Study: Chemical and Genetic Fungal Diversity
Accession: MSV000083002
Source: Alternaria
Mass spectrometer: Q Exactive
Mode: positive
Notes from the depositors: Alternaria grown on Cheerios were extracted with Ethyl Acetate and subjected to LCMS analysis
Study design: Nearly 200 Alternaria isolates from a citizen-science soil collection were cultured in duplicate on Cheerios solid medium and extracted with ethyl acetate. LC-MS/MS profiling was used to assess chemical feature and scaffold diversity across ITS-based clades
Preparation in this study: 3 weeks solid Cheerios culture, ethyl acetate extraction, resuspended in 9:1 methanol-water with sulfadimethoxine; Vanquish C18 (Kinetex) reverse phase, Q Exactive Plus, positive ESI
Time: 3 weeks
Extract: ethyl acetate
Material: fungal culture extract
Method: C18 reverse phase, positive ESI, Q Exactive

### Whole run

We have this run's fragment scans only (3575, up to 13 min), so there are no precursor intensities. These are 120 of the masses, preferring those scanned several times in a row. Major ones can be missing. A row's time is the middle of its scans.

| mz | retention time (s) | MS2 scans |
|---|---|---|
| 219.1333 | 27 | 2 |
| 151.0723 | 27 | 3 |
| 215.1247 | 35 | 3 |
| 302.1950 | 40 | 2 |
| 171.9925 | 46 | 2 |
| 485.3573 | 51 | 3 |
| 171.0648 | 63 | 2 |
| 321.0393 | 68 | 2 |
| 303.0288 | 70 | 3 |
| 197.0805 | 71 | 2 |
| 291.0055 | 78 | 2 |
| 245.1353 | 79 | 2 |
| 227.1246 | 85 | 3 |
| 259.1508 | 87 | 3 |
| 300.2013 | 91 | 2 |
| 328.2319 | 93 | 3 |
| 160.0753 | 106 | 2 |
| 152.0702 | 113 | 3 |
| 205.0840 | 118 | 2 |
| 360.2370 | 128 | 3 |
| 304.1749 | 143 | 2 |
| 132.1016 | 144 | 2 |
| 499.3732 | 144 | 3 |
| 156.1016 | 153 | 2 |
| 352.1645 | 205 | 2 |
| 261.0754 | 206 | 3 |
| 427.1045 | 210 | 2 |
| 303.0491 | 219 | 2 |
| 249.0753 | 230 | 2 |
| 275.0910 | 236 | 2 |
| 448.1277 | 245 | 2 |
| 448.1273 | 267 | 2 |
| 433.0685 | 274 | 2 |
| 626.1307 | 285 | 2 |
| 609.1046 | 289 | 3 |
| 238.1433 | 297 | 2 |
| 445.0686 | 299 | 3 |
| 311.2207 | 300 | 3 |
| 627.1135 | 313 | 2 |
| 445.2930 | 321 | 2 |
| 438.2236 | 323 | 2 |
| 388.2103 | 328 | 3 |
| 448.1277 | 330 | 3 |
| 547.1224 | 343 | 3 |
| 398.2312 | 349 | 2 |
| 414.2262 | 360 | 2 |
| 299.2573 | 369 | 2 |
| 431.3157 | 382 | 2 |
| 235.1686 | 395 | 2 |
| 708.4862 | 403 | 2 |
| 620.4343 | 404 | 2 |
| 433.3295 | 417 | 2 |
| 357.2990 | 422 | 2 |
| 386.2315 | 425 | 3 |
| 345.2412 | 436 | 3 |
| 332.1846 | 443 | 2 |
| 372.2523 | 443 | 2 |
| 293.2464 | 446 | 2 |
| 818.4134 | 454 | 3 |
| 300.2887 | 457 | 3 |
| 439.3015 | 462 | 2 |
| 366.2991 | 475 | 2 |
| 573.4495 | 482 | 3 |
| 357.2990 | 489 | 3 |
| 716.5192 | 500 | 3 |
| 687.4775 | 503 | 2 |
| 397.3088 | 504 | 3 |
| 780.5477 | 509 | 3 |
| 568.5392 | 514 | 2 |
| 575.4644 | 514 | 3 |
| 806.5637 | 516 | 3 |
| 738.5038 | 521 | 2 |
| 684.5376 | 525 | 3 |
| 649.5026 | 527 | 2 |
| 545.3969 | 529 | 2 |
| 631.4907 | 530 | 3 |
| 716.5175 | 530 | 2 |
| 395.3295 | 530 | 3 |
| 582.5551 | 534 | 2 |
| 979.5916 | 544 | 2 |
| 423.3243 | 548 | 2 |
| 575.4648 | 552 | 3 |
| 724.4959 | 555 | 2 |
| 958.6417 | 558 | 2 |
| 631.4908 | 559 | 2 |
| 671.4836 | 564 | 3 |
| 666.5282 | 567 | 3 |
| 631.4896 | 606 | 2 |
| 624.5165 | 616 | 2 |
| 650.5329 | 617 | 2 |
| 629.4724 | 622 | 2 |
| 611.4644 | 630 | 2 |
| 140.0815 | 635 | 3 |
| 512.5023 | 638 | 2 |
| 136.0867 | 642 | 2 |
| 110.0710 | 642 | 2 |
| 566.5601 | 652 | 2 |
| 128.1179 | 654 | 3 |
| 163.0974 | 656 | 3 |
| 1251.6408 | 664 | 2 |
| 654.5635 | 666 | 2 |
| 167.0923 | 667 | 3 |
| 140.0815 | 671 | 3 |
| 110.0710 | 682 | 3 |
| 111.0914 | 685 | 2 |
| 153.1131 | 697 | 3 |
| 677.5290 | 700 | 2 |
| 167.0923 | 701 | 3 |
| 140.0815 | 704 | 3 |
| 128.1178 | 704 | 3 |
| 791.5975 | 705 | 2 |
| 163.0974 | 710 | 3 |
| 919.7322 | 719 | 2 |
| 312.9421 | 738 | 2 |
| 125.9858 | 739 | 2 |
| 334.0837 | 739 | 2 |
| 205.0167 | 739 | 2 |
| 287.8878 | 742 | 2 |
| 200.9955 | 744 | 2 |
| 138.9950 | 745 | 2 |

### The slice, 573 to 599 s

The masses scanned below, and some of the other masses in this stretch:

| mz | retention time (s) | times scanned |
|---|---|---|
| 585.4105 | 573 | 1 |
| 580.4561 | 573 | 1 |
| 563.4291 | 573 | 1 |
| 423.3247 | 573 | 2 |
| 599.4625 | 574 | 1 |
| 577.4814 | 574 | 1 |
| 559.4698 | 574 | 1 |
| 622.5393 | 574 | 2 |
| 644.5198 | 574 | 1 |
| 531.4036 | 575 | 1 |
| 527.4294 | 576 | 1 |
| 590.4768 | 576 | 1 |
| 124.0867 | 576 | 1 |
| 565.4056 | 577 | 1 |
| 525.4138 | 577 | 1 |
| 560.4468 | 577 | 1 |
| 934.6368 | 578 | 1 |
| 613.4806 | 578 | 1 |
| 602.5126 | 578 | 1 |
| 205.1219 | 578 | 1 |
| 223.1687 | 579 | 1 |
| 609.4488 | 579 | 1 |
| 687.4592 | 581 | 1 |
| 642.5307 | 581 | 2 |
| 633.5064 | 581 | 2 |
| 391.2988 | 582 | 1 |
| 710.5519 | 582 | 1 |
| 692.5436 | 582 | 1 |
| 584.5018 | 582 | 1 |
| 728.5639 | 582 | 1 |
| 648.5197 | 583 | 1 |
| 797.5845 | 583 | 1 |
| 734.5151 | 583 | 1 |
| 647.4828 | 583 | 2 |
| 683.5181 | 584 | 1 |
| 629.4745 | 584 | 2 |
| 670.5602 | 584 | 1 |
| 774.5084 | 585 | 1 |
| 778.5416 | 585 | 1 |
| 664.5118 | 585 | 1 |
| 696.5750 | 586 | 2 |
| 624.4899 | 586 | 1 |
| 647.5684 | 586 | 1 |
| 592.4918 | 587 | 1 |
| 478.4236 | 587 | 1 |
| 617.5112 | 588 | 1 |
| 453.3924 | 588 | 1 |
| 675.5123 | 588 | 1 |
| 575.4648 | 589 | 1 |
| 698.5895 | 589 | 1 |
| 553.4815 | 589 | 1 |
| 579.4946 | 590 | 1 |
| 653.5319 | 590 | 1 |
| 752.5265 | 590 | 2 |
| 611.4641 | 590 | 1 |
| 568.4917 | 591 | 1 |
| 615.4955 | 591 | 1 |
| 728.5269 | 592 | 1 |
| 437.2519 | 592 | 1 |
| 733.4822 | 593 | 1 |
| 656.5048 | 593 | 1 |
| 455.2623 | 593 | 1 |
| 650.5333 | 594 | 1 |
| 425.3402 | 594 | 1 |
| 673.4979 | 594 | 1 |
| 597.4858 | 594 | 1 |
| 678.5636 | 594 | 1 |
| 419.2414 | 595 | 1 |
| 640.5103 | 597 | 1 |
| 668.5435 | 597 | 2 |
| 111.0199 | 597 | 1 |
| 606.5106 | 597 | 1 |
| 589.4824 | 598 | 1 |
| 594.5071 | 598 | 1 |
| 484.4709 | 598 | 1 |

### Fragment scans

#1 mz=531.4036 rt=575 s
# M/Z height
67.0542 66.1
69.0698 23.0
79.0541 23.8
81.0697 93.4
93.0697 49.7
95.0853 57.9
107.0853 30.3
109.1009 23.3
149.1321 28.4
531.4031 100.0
Ion formula C33H55O5+; adduct and structure open.
Peak assignments: 531.4031 C33H55O5+ (precursor); 149.1321 C11H17+; 109.1009 C8H13+; 107.0853 C8H11+; 95.0853 C7H11+; 93.0697 C7H9+; 81.0697 C6H9+; 79.0541 C6H7+; 69.0698 C5H9+; 67.0542 C5H7+

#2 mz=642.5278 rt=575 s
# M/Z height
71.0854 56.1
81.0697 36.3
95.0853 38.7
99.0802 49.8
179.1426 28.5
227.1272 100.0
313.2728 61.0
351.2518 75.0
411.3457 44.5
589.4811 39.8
Likely formula C37H68O7 ([M+NH4]+, ion C37H72NO7+).
Peak assignments: 589.4811 C37H65O5+ (2 H2O + NH3 lost); 411.3457 C25H47O4+; 351.2518 C21H35O4+; 313.2728 C19H37O3+; 227.1272 C12H19O4+; 179.1426 C12H19O+; 99.0802 C6H11O+; 95.0853 C7H11+; 81.0697 C6H9+; 71.0854 C5H11+

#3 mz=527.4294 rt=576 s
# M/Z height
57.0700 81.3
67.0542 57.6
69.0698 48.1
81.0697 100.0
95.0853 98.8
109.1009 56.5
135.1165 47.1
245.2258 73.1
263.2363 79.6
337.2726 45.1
Ion formula C31H59O6+; adduct and structure open. This ion alone may not settle the call.
Peak assignments: 337.2726 C21H37O3+; 263.2363 C18H31O+; 245.2258 C18H29+; 135.1165 C10H15+; 109.1009 C8H13+; 95.0853 C7H11+; 81.0697 C6H9+; 69.0698 C5H9+; 67.0542 C5H7+; 57.0700 C4H9+

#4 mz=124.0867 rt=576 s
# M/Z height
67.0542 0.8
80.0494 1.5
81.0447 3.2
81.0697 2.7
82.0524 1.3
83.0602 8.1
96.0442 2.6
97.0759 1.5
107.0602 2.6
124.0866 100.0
Ion formula C6H10N3+; adduct and structure open.
Peak assignments: 124.0866 C6H10N3+ (precursor); 107.0602 C6H7N2+ (NH3 lost); 97.0759 C5H9N2+ (HCN lost); 83.0602 C4H7N2+ (C2H3N lost); 81.0447 C4H5N2+ (C2H5N lost); 80.0494 C5H6N+ (CH4N2 lost); 67.0542 C5H7+ (CH3N3 lost)

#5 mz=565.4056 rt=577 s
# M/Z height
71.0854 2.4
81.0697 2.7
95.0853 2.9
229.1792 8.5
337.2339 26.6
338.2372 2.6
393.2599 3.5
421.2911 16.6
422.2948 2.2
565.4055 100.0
Ion formula probably C31H58NaO7+.
Peak assignments: 565.4055 C31H58NaO7+ (precursor); 421.2911 C23H42NaO5+; 393.2599 C21H38NaO5+; 337.2339 C18H34NaO4+; 229.1792 C13H25O3+; 95.0853 C7H11+; 81.0697 C6H9+; 71.0854 C5H11+

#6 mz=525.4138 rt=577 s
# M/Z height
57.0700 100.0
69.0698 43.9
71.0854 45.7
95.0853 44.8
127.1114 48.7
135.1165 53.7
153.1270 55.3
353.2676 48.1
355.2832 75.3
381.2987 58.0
Ion formula probably C31H57O6+.
Peak assignments: 381.2987 C23H41O4+; 355.2832 C21H39O4+; 353.2676 C21H37O4+; 153.1270 C10H17O+; 135.1165 C10H15+; 127.1114 C8H15O+; 95.0853 C7H11+; 71.0854 C5H11+; 69.0698 C5H9+; 57.0700 C4H9+

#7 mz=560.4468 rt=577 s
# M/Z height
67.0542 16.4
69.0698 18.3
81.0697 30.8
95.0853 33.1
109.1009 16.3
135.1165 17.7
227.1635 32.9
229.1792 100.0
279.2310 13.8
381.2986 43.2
Low-mass fragments fit 135.1165 C10H15+, 109.1009 C8H13+, 95.0853 C7H11+, 81.0697 C6H9+, 69.0698 C5H9+, 67.0542 C5H7+. No formula scored well. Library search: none.

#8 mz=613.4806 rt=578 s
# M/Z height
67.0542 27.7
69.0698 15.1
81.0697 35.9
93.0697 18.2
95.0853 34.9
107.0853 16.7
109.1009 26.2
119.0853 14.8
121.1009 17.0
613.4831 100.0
Likely formula C39H64O5 ([M+H]+, ion C39H65O5+).
Peak assignments: 613.4831 C39H65O5+ (precursor); 119.0853 C9H11+; 109.1009 C8H13+; 107.0853 C8H11+; 95.0853 C7H11+; 93.0697 C7H9+; 81.0697 C6H9+; 69.0698 C5H9+; 67.0542 C5H7+

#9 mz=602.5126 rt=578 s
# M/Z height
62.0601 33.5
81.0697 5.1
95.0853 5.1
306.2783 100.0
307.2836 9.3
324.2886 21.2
Ion formula probably C38H68NO4+.
Peak assignments: 324.2886 C20H38NO2+; 306.2783 C20H36NO+; 95.0853 C7H11+; 81.0697 C6H9+; 62.0601 C2H8NO+

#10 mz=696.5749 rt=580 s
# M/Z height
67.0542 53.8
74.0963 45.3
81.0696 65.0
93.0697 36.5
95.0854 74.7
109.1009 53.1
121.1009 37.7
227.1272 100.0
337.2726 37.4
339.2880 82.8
Ion formula probably C41H78NO7+. This scan alone may not settle the call.
Peak assignments: 339.2880 C21H39O3+; 337.2726 C21H37O3+; 227.1272 C12H19O4+; 109.1009 C8H13+; 95.0854 C7H11+; 93.0697 C7H9+; 81.0696 C6H9+; 67.0542 C5H7+

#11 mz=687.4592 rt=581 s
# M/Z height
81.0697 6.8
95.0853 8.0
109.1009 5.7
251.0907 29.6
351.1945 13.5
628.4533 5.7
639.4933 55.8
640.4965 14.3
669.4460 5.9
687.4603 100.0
Low-mass fragments fit 109.1009 C8H13+, 95.0853 C7H11+, 81.0697 C6H9+. No formula scored well. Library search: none.

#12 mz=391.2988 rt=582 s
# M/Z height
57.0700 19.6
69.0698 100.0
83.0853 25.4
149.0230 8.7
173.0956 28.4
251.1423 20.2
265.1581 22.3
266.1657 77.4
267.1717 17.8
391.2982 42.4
Tentative formulas, best first: C28H39O+ 0.79. Under C28H39O+: fragments: 265.1581 C19H21O+, 251.1423 C18H19O+, 173.0956 C12H13O+, 83.0853 C6H11+, 69.0698 C5H9+, 57.0700 C4H9+. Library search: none.

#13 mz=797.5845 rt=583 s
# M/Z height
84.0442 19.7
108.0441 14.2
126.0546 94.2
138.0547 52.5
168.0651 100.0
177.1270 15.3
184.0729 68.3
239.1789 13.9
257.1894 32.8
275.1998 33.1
Low-mass fragments fit 168.0651 C8H10NO3+, 138.0547 C7H8NO2+, 126.0546 C6H8NO2+, 108.0441 C6H6NO+, 84.0442 C4H6NO+. Often a marker: 84.0442 (glutamate or glutamine fragment); isomers are possible. No formula scored well. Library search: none.

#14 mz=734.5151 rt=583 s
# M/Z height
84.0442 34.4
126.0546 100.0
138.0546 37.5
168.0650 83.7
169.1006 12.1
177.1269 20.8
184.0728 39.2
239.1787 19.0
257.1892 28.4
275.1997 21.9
Low-mass fragments fit 169.1006 C13H13+, 168.0650 C8H10NO3+, 138.0546 C7H8NO2+, 126.0546 C6H8NO2+, 84.0442 C4H6NO+. Often a marker: 84.0442 (glutamate or glutamine fragment); isomers are possible. Tentative formulas, best first: C40H73NNaO9+ 0.26. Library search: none.

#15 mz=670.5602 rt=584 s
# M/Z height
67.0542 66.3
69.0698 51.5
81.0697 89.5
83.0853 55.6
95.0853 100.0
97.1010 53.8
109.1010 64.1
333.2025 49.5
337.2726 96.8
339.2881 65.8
Ion formula probably C39H76NO7+.
Peak assignments: 339.2881 C21H39O3+; 337.2726 C21H37O3+; 109.1010 C8H13+; 97.1010 C7H13+; 95.0853 C7H11+; 83.0853 C6H11+; 81.0697 C6H9+; 69.0698 C5H9+; 67.0542 C5H7+

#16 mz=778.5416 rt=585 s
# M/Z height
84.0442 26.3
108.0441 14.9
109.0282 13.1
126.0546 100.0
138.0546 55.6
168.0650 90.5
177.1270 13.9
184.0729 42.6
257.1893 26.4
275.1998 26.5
Low-mass fragments fit 168.0650 C8H10NO3+, 138.0546 C7H8NO2+, 126.0546 C6H8NO2+, 109.0282 C6H5O2+, 108.0441 C6H6NO+, 84.0442 C4H6NO+. Often a marker: 84.0442 (glutamate or glutamine fragment); isomers are possible. No formula scored well. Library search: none.

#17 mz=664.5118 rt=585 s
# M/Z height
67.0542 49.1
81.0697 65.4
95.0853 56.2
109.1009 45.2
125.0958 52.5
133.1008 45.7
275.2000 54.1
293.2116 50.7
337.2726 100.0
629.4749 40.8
Ion formula probably C39H70NO7+.
Peak assignments: 629.4749 C39H65O6+ (H2O + NH3 lost); 337.2726 C21H37O3+; 275.2000 C18H27O2+; 133.1008 C10H13+; 125.0958 C8H13O+; 109.1009 C8H13+; 95.0853 C7H11+; 81.0697 C6H9+; 67.0542 C5H7+

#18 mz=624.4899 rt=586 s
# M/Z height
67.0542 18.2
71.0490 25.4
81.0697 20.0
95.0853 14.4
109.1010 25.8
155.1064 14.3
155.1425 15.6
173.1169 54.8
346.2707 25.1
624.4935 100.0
Low-mass fragments fit 173.1169 C9H17O3+, 155.1425 C10H19O+, 155.1064 C9H15O2+, 109.1010 C8H13+, 95.0853 C7H11+, 81.0697 C6H9+, 71.0490 C4H7O+, 67.0542 C5H7+. No formula scored well. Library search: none.

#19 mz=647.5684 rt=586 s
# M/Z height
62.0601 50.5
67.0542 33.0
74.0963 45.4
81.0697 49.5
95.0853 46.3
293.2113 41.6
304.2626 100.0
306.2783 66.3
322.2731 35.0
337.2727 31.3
Low-mass fragments fit 95.0853 C7H11+, 81.0697 C6H9+, 74.0963 C4H12N+, 67.0542 C5H7+, 62.0601 C2H8NO+. Tentative formulas, best first: C40H75N2O4+ 0.14. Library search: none.

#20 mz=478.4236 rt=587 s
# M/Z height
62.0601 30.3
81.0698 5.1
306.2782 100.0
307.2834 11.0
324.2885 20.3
Ion formula probably C30H56NO3+.
Peak assignments: 324.2885 C20H38NO2+; 306.2782 C20H36NO+; 81.0698 C6H9+; 62.0601 C2H8NO+

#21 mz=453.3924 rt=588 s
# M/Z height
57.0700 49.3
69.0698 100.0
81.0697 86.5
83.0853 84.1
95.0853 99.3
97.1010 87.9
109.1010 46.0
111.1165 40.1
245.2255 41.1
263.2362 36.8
Tentatively the lipid FA 27:2;O2 methyl ester (C28H52O4, [M+H]+).
Peak assignments: 263.2362 C18H31O+; 245.2255 C18H29+; 111.1165 C8H15+; 109.1010 C8H13+; 97.1010 C7H13+; 95.0853 C7H11+; 83.0853 C6H11+; 81.0697 C6H9+; 69.0698 C5H9+; 57.0700 C4H9+

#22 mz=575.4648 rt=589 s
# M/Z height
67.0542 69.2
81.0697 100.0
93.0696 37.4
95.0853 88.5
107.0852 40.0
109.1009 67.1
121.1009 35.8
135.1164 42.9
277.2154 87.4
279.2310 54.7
Ion formula probably C36H63O5+.
Peak assignments: 279.2310 C18H31O2+; 277.2154 C18H29O2+; 135.1164 C10H15+; 109.1009 C8H13+; 107.0852 C8H11+; 95.0853 C7H11+; 93.0696 C7H9+; 81.0697 C6H9+; 67.0542 C5H7+

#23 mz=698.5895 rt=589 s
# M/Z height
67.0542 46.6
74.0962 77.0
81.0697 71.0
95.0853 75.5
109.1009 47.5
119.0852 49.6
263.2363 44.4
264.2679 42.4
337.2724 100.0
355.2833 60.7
Tentative formulas, best first: C41H80NO7+ 0.69. Top candidate: [M+H]+ of C41H79NO7. Under C41H80NO7+: assigned product ions: 355.2833 C21H39O4+, 337.2724 C21H37O3+, 264.2679 C18H34N+, 263.2363 C18H31O+, 119.0852 C9H11+, 109.1009 C8H13+, 95.0853 C7H11+, 81.0697 C6H9+, 74.0962 C4H12N+, 67.0542 C5H7+. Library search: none.

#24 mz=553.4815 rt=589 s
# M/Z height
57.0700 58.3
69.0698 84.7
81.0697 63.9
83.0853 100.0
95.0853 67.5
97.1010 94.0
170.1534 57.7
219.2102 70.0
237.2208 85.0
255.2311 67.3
Ion formula probably C34H65O5+.
Peak assignments: 255.2311 C16H31O2+; 237.2208 C16H29O+; 219.2102 C16H27+; 97.1010 C7H13+; 95.0853 C7H11+; 83.0853 C6H11+; 81.0697 C6H9+; 69.0698 C5H9+; 57.0700 C4H9+

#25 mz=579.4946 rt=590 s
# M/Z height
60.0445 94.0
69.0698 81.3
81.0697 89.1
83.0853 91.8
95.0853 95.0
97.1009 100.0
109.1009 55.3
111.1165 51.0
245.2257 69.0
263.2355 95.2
Low-mass fragments fit 111.1165 C8H15+, 109.1009 C8H13+, 97.1009 C7H13+, 95.0853 C7H11+, 83.0853 C6H11+, 81.0697 C6H9+, 69.0698 C5H9+, 60.0445 C2H6NO+. No formula scored well. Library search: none.

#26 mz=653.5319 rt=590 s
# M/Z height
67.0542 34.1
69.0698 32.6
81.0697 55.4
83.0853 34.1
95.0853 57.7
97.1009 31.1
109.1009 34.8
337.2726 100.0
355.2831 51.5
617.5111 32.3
Ion formula probably C39H73O7+.
Peak assignments: 617.5111 C39H69O5+ (2 H2O lost); 355.2831 C21H39O4+; 337.2726 C21H37O3+; 109.1009 C8H13+; 97.1009 C7H13+; 95.0853 C7H11+; 83.0853 C6H11+; 81.0697 C6H9+; 69.0698 C5H9+; 67.0542 C5H7+

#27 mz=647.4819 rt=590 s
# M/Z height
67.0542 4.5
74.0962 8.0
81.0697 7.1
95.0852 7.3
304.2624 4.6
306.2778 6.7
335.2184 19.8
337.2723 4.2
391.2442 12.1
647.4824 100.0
Likely formula C37H68O7 ([M+Na]+, ion C37H68NaO7+). This scan alone may not settle the call.
Peak assignments: 647.4824 C37H68NaO7+ (precursor); 391.2442 C21H36NaO5+; 337.2723 C21H37O3+; 335.2184 C18H32NaO4+; 95.0852 C7H11+; 81.0697 C6H9+; 67.0542 C5H7+

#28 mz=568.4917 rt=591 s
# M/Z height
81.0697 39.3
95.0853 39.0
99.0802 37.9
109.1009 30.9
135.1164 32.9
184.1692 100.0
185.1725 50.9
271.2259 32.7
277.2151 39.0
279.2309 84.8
Low-mass fragments fit 135.1164 C10H15+, 109.1009 C8H13+, 99.0802 C6H11O+, 95.0853 C7H11+, 81.0697 C6H9+. No formula scored well. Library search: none.

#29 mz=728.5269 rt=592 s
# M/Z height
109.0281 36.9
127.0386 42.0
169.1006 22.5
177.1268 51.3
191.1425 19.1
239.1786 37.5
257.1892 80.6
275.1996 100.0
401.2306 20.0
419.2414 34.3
Low-mass fragments fit 169.1006 C13H13+, 127.0386 C6H7O3+, 109.0281 C6H5O2+. No formula scored well. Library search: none.

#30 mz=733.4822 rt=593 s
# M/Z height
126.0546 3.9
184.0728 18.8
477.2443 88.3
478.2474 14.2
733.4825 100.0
Tentative formulas, best first: C37H69N2O12+ 0.28. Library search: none.

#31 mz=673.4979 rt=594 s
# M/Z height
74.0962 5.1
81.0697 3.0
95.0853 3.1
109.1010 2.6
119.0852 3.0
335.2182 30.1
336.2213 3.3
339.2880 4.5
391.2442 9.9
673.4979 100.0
Ion formula probably C39H70NaO7+.
Peak assignments: 673.4979 C39H70NaO7+ (precursor); 391.2442 C21H36NaO5+; 339.2880 C21H39O3+; 335.2182 C18H32NaO4+; 119.0852 C9H11+; 109.1010 C8H13+; 95.0853 C7H11+; 81.0697 C6H9+

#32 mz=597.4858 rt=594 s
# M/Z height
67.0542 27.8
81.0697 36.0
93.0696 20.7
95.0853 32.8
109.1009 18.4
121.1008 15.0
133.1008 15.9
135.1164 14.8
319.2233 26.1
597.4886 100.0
Ion formula probably C39H65O4+. This ion alone may not settle the call.
Peak assignments: 597.4886 C39H65O4+ (precursor); 135.1164 C10H15+; 133.1008 C10H13+; 109.1009 C8H13+; 95.0853 C7H11+; 93.0696 C7H9+; 81.0697 C6H9+; 67.0542 C5H7+

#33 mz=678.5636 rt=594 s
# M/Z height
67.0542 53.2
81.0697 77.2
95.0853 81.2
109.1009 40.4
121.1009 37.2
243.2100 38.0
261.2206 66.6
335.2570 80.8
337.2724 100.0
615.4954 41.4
Ion formula probably C41H76NO6+. This scan alone may not settle the call.
Peak assignments: 615.4954 C39H67O5+; 337.2724 C21H37O3+; 335.2570 C21H35O3+; 261.2206 C18H29O+; 243.2100 C18H27+; 109.1009 C8H13+; 95.0853 C7H11+; 81.0697 C6H9+; 67.0542 C5H7+

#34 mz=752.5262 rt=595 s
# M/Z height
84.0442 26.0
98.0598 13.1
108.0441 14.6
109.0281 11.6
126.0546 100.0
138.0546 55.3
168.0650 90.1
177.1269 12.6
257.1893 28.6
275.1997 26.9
Ion formula probably C40H75NNaO10+. This ion alone may not settle the call.
Peak assignments: 275.1997 C18H27O2+; 257.1893 C18H25O+; 177.1269 C12H17O+; 168.0650 C8H10NO3+; 138.0546 C7H8NO2+; 126.0546 C6H8NO2+; 109.0281 C6H5O2+; 108.0441 C6H6NO+; 98.0598 C5H8NO+; 84.0442 C4H6NO+

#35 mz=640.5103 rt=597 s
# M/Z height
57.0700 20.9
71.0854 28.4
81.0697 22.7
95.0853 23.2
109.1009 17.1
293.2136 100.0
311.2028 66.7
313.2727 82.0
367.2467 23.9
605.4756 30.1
Low-mass fragments fit 109.1009 C8H13+, 95.0853 C7H11+, 81.0697 C6H9+, 71.0854 C5H11+, 57.0700 C4H9+. No formula scored well. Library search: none.

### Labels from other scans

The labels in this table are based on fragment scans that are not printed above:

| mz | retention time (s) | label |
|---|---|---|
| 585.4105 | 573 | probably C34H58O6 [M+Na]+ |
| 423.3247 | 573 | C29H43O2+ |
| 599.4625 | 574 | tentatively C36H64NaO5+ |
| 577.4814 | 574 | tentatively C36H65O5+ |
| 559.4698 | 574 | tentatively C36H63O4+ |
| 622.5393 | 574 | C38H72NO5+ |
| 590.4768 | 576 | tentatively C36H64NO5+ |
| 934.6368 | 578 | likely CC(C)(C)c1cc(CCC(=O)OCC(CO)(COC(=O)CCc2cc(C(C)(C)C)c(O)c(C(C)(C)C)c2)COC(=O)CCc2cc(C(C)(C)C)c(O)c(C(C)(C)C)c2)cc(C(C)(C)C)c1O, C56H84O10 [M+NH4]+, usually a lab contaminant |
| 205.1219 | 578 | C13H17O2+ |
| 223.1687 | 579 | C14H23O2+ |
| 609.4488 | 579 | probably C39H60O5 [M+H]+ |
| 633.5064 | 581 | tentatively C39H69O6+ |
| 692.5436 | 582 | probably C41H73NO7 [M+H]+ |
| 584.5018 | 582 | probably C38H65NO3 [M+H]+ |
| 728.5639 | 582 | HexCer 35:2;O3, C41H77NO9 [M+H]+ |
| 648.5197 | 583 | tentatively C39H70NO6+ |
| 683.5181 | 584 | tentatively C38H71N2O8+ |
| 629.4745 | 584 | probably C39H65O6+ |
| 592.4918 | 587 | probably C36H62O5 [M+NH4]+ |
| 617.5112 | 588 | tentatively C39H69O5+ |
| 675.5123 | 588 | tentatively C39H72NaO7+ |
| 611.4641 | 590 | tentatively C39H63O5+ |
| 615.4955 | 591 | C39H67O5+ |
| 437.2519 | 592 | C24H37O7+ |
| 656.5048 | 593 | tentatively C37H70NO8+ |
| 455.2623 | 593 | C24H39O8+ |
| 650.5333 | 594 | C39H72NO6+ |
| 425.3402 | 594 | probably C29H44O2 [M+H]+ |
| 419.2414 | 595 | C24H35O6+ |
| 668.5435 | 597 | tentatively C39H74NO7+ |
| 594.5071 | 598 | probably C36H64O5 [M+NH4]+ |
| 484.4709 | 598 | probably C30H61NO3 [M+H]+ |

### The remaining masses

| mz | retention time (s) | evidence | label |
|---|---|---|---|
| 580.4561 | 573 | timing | probably [M+NH4]+ of the molecule that gives 585.4105 (C34H58O6) |
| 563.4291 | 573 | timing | probably [M+H]+ of the molecule that gives 585.4105 (C34H58O6) |
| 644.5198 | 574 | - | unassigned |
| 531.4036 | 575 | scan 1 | C33H55O5+ |
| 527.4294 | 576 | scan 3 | probably C31H59O6+ |
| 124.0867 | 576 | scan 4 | C6H10N3+ |
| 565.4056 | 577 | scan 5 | tentatively C31H58NaO7+ |
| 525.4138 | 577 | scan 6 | tentatively C31H57O6+ |
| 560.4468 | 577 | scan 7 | unassigned |
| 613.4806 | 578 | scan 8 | probably C39H64O5 [M+H]+ |
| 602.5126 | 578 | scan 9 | tentatively C38H68NO4+ |
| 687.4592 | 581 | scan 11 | unassigned |
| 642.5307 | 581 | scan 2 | probably C37H68O7 [M+NH4]+ |
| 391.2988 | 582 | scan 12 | unassigned |
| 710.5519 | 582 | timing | probably [M+H-H2O]+ of the molecule that gives 728.5639 (HexCer 35:2;O3) |
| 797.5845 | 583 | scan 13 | unassigned |
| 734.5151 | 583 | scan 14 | unassigned |
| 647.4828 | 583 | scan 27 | probably C37H68O7 [M+Na]+ |
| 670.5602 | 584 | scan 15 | tentatively C39H76NO7+ |
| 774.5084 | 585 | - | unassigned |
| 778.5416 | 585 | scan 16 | unassigned |
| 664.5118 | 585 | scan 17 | tentatively C39H70NO7+ |
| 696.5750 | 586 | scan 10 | tentatively C41H78NO7+ |
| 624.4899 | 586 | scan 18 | unassigned |
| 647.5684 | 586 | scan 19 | unassigned |
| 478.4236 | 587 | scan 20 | tentatively C30H56NO3+ |
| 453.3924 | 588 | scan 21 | tentatively FA 27:2;O2 methyl ester, C28H52O4 [M+H]+ |
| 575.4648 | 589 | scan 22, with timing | probably [M+H]+ of the molecule that gives 592.4918 (C36H62O5) |
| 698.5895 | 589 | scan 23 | unassigned |
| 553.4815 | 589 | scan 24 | tentatively C34H65O5+ |
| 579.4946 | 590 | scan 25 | unassigned |
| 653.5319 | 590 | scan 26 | tentatively C39H73O7+ |
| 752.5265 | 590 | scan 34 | tentatively C40H75NNaO10+ |
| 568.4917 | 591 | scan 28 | unassigned |
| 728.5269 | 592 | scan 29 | unassigned |
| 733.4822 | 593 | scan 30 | unassigned |
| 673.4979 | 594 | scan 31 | tentatively C39H70NaO7+ |
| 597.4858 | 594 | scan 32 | tentatively C39H65O4+ |
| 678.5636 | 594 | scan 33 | tentatively C41H76NO6+ |
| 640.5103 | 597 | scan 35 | unassigned |
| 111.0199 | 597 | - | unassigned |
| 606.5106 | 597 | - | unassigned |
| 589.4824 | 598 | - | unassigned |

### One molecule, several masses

- At 573 s, 3 masses probably come from one molecule, C34H58O6: 585.4105 [M+Na]+, 563.4291 [M+H]+ and 580.4561 [M+NH4]+.
- At 582 s, 2 masses probably come from one molecule, HexCer 35:2;O3 (C41H77NO9): 728.5639 [M+H]+ and 710.5519 [M+H-H2O]+.
- At 587 s, 2 masses probably come from one molecule, C36H62O5: 592.4918 [M+NH4]+ and 575.4648 [M+H]+.